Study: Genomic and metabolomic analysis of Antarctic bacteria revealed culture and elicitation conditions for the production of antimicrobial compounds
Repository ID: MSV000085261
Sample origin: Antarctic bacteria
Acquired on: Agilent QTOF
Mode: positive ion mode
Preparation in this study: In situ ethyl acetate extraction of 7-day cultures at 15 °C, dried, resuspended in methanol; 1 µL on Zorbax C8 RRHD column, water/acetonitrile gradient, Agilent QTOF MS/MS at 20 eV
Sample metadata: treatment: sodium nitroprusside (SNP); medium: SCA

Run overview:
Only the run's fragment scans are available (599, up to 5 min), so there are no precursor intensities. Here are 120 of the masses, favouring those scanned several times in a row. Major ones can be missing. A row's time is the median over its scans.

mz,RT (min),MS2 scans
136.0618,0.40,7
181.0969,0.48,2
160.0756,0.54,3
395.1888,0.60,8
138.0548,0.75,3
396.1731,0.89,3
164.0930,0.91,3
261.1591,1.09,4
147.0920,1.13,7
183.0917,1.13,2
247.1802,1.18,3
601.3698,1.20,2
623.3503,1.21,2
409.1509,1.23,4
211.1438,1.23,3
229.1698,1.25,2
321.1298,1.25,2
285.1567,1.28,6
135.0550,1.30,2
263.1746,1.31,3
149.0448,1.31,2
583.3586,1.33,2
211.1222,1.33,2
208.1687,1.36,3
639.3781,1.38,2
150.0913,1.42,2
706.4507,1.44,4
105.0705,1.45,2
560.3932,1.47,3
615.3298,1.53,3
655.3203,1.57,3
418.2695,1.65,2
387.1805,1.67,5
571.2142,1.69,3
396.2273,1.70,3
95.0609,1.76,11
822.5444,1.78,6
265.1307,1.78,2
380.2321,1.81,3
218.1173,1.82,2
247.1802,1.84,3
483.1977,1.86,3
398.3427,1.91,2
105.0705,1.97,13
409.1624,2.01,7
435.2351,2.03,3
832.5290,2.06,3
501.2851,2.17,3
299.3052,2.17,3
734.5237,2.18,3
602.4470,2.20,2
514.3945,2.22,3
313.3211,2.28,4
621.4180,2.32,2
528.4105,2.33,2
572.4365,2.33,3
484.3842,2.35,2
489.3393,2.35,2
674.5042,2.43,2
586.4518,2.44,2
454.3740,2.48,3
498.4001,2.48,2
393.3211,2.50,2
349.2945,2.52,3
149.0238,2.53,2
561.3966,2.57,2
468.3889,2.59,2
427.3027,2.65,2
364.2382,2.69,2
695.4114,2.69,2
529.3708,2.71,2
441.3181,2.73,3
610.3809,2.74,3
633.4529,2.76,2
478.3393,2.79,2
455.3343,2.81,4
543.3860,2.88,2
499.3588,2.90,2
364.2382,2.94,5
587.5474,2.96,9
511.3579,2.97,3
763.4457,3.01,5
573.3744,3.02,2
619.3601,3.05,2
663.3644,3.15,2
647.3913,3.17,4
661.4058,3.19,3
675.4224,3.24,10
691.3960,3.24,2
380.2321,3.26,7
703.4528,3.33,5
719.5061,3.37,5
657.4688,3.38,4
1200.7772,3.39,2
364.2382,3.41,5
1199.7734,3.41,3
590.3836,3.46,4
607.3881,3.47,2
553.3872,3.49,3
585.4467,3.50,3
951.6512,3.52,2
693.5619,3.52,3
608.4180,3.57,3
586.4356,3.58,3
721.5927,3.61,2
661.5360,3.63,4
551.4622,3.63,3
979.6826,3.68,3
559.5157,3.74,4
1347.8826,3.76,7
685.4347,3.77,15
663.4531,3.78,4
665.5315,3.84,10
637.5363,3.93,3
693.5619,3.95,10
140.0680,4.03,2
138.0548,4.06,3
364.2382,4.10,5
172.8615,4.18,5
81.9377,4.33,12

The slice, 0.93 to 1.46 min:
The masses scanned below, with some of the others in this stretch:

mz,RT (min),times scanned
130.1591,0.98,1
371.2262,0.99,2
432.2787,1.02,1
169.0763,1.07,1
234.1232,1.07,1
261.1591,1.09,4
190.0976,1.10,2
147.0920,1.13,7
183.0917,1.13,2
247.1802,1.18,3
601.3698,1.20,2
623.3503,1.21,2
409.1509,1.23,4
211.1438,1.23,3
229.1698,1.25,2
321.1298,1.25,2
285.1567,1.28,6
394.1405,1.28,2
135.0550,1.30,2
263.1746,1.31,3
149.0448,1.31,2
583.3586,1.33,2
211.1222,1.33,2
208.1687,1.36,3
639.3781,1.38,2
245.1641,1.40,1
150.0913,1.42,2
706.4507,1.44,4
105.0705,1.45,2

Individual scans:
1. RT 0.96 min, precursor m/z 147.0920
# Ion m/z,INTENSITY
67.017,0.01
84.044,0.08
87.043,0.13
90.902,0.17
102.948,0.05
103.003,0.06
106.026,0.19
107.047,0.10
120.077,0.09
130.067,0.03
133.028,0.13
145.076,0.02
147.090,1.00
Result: Composition C9H11N2+; not identified further. This scan alone may not settle the call.

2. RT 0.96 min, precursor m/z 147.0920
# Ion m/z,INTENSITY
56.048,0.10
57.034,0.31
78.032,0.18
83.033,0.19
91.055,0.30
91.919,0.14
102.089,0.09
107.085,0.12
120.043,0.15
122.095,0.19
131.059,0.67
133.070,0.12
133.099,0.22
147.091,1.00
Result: Composition C9H11N2+; not identified further. This scan alone may not settle the call.

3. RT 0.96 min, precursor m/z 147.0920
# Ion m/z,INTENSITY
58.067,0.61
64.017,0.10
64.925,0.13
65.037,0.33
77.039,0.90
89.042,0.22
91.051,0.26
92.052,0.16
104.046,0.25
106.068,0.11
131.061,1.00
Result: C9H10N2, [M+H]+: Dimethylbenzimidazole or an isomer (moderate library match). Cc1cc2nc[nH]c2cc1C.
Peak assignments: m/z 77.039 C6H5+; m/z 131.061 C8H7N2+

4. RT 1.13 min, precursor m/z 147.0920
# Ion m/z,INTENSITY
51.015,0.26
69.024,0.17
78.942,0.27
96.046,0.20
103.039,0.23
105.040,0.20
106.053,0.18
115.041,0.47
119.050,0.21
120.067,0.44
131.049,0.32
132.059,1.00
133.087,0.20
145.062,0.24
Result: Ion formula probably C9H11N2+. This scan alone may not settle the call.

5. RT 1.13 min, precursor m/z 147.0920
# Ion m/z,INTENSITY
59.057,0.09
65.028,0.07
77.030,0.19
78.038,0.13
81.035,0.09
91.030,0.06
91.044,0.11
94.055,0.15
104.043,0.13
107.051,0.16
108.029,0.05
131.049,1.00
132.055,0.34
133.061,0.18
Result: Composition C9H11N2+; not identified further. This scan alone may not settle the call. Much of the strong signal is not assigned to this ion.

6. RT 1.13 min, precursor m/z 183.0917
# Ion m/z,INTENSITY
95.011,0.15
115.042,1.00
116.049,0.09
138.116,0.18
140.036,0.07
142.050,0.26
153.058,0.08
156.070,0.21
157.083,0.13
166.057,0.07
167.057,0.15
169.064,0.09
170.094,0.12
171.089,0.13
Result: Composition C12H11N2+; not identified further. This scan alone may not settle the call.

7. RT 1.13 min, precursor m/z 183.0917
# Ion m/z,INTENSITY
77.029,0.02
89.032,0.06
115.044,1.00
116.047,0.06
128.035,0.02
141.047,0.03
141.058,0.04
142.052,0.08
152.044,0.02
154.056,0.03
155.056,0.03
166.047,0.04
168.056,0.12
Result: Composition C12H11N2+; not identified further. This scan alone may not settle the call. Much of the strong signal is not assigned to this ion.

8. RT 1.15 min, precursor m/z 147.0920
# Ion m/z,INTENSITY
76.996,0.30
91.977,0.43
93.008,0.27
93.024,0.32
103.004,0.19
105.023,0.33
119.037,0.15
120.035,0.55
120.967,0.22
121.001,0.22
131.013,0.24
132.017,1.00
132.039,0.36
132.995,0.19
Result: Ion formula probably C9H11N2+. This scan alone may not settle the call.

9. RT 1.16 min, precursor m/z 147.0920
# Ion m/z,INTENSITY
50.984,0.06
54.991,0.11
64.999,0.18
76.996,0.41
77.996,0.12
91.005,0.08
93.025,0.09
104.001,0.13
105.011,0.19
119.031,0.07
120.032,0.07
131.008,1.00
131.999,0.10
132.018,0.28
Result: Ion formula probably C9H11N2+. This scan alone may not settle the call. Much of the strong signal is not assigned to this ion.

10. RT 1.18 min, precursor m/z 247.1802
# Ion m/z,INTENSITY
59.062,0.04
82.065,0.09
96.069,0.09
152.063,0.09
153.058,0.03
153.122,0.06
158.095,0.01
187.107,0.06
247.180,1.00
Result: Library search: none. Tentative formulas, best first: C15H23N2O+ 0.20.

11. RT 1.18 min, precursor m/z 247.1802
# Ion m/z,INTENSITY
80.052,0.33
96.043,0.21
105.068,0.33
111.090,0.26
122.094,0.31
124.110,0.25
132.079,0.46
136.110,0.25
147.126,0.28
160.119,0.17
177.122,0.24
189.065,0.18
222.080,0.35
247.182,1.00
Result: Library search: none. Formula: undetermined.

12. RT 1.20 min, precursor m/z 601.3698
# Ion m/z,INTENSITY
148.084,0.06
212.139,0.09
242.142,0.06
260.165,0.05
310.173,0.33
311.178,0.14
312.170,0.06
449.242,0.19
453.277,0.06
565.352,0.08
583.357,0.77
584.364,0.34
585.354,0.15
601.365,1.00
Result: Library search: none. Tentative formulas, best first: C34H50N4NaO4+ 0.10. Precursor loses H2O to 583.357, 2 H2O to 565.352.

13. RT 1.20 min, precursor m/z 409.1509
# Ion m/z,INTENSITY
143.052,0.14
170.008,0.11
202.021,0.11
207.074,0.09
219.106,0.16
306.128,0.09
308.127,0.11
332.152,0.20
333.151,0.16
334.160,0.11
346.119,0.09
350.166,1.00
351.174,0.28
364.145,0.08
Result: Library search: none. Formula: undetermined. Fragments with one fitting formula: 170.008 C6H4NO5+.

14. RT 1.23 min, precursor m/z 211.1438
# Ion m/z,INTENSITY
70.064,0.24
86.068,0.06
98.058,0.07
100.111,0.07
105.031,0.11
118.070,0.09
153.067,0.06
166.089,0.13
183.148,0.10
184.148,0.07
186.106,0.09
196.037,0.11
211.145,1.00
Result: Ion formula probably C11H19N2O2+.

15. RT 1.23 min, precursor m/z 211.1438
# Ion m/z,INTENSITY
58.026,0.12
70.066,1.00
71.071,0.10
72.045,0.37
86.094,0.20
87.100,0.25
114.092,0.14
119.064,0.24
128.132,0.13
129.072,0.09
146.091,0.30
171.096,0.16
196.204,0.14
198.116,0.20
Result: Tentatively Cyclo(proline-leucine), CC(C)CC1NC(=O)C2CCCN2C1=O or a related isomer (C11H18N2O2, [M+H]+). (p = 0.60).
Possible structures for C11H18N2O2 [M+H]+ (probability): Cyclo(proline-leucine), CC(C)CC1NC(=O)C2CCCN2C1=O: 0.47; none of these: 0.53
Peak assignments: m/z 70.066 C4H8N+; m/z 72.045 C3H6NO+; m/z 114.092 C6H12NO+

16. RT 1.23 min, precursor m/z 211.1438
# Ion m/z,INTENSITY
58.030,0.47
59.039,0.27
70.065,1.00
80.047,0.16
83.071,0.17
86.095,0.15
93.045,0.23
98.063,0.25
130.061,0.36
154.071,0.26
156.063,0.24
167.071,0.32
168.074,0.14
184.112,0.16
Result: Ion formula probably C11H19N2O2+. Much of the strong signal is not assigned to this ion.

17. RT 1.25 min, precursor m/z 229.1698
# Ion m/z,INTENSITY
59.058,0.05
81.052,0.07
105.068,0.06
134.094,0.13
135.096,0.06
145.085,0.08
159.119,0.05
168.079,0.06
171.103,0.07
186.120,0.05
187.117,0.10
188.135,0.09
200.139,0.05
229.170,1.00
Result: Ion formula probably C15H21N2+.

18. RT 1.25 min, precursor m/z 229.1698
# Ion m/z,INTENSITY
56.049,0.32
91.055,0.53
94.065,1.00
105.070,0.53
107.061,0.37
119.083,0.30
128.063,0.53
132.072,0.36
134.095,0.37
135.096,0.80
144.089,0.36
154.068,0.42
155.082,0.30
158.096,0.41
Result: Ion formula probably C15H21N2+.

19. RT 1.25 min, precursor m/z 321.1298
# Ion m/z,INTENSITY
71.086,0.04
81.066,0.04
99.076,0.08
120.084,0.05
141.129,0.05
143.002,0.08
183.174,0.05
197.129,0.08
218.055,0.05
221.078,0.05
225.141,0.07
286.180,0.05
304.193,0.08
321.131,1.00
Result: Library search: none. Formula: undetermined. Fragments with one fitting formula: 71.086 C5H11+.

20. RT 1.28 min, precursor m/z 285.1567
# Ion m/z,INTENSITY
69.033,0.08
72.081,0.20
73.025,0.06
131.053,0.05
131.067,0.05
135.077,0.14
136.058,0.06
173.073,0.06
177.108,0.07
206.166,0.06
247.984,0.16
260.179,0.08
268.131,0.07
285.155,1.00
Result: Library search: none. Formula: undetermined. Precursor loses NH3 to 268.131. Fragments with one fitting formula: 72.081 C4H10N+.

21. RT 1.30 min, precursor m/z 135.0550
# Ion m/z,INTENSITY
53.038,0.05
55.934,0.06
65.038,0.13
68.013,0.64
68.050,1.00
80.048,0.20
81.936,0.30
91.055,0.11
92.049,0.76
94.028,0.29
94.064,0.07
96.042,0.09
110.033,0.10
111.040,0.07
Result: Composition C7H7N2O+; not identified further. (p = 1.00).
Peak assignments: m/z 53.038 C4H5+; m/z 65.038 C5H5+; m/z 68.013 C3H2NO+; m/z 68.050 C4H6N+; m/z 80.048 C5H6N+; m/z 92.049 C6H6N+; m/z 94.028 C5H4NO+

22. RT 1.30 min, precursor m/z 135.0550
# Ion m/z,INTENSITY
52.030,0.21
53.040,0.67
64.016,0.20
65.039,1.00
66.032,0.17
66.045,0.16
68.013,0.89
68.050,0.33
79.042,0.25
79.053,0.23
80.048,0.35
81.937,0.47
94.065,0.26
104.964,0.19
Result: Ion C7H7N2O+, likely [M+H]+ of C7H6N2O; structure open. (p = 0.72).
Peak assignments: m/z 53.040 C4H5+; m/z 65.039 C5H5+; m/z 66.032 C4H4N+; m/z 68.013 C3H2NO+; m/z 68.050 C4H6N+; m/z 79.053 C6H7+; m/z 80.048 C5H6N+

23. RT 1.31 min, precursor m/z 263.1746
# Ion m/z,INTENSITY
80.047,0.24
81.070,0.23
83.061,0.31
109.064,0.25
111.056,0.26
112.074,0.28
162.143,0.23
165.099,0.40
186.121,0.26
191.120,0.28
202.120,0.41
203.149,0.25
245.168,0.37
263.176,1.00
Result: Ion formula probably C15H23N2O2+. Much of the strong signal is not assigned to this ion.

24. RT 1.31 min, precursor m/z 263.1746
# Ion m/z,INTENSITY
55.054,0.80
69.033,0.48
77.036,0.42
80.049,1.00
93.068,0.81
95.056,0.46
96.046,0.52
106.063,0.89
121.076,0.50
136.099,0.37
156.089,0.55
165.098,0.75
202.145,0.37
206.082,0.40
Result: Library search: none. Tentative formulas, best first: C15H23N2O2+ 0.38. Fragments with one fitting formula: 96.046 C5H6NO+, 55.054 C4H7+.

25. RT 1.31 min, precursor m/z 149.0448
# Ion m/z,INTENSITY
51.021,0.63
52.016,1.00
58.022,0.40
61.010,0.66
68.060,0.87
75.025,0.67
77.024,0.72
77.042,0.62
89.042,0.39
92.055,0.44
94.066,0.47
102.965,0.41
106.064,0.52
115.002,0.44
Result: Possibly a dimer of the ion at 75.025. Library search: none. Formula: undetermined. Fragments with one fitting formula: 94.066 C6H8N+, 52.016 C3H2N+.

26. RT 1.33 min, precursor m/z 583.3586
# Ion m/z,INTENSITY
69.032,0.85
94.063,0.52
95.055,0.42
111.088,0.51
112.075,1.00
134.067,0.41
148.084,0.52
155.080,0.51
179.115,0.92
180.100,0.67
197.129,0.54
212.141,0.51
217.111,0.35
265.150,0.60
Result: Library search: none. Formula: undetermined.

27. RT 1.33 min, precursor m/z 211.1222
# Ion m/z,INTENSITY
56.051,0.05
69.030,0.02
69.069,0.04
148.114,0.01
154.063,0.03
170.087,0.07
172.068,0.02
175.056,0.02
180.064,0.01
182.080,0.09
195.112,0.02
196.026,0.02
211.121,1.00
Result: Ion formula probably C14H15N2+.

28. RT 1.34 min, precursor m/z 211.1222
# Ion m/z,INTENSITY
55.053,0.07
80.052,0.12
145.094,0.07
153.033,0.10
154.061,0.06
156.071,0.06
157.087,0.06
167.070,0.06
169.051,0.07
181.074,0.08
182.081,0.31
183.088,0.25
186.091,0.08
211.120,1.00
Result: Ion C14H15N2+, likely [M+H]+ of C14H14N2; structure open.

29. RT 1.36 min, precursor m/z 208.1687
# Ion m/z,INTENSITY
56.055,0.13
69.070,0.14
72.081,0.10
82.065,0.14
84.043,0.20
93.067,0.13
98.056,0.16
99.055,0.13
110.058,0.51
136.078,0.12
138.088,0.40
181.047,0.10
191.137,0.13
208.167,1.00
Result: Ion formula probably C13H22NO+. Much of the strong signal is not assigned to this ion.

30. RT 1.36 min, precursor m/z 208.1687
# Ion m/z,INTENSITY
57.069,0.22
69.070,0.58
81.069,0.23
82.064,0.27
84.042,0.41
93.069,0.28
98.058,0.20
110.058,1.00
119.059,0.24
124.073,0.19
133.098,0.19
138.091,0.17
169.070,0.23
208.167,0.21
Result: Ion formula probably C13H22NO+. Much of the strong signal is not assigned to this ion.

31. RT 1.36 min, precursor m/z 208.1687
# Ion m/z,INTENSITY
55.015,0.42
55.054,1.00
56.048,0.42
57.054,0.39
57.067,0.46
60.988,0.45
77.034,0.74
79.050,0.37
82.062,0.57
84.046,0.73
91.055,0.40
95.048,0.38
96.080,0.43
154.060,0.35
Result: Ion formula probably C13H22NO+. Much of the strong signal is not assigned to this ion.

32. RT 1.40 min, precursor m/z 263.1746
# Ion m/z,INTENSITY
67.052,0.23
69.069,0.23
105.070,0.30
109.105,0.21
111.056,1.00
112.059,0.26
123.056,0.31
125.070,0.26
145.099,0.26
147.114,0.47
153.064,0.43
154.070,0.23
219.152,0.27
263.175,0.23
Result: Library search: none. Tentative formulas, best first: C15H23N2O2+ 0.39. Fragments with one fitting formula: 111.056 C5H7N2O+, 105.070 C8H9+, 69.069 C5H9+.

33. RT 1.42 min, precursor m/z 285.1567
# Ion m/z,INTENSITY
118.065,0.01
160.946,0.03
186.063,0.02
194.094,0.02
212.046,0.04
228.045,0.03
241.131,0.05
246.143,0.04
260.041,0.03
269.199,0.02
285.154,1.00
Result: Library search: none. Formula: undetermined. Precursor loses C3H9NO2 to 194.094. Fragments with one fitting formula: 118.065 C8H8N+.

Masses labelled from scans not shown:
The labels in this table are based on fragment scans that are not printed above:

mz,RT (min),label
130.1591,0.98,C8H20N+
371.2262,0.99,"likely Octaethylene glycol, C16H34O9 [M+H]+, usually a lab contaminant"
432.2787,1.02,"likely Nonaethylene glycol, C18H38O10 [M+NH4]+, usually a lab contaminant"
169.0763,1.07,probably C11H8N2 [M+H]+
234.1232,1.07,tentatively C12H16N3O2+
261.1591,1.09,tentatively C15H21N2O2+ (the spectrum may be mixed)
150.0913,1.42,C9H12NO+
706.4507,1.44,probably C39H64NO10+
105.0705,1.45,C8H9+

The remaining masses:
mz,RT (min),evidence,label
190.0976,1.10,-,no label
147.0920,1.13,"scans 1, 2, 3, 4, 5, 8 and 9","tentatively Dimethylbenzimidazole or an isomer, C9H10N2 [M+H]+"
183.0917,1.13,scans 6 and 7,probably C12H11N2+
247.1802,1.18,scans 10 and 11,no label
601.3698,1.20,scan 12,no label
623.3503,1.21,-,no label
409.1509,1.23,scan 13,no label
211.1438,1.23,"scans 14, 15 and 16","tentatively Cyclo(proline-leucine) or an isomer, C11H18N2O2 [M+H]+"
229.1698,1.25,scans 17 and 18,tentatively C15H21N2+
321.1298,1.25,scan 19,no label
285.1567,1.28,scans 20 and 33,no label
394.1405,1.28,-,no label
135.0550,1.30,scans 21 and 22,probably C7H6N2O [M+H]+
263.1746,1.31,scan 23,tentatively C15H23N2O2+ (the spectrum may be mixed)
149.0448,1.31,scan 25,no label
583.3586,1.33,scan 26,no label
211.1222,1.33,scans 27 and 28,probably C14H14N2 [M+H]+
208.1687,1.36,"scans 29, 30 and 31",tentatively C13H22NO+ (the spectrum may be mixed)
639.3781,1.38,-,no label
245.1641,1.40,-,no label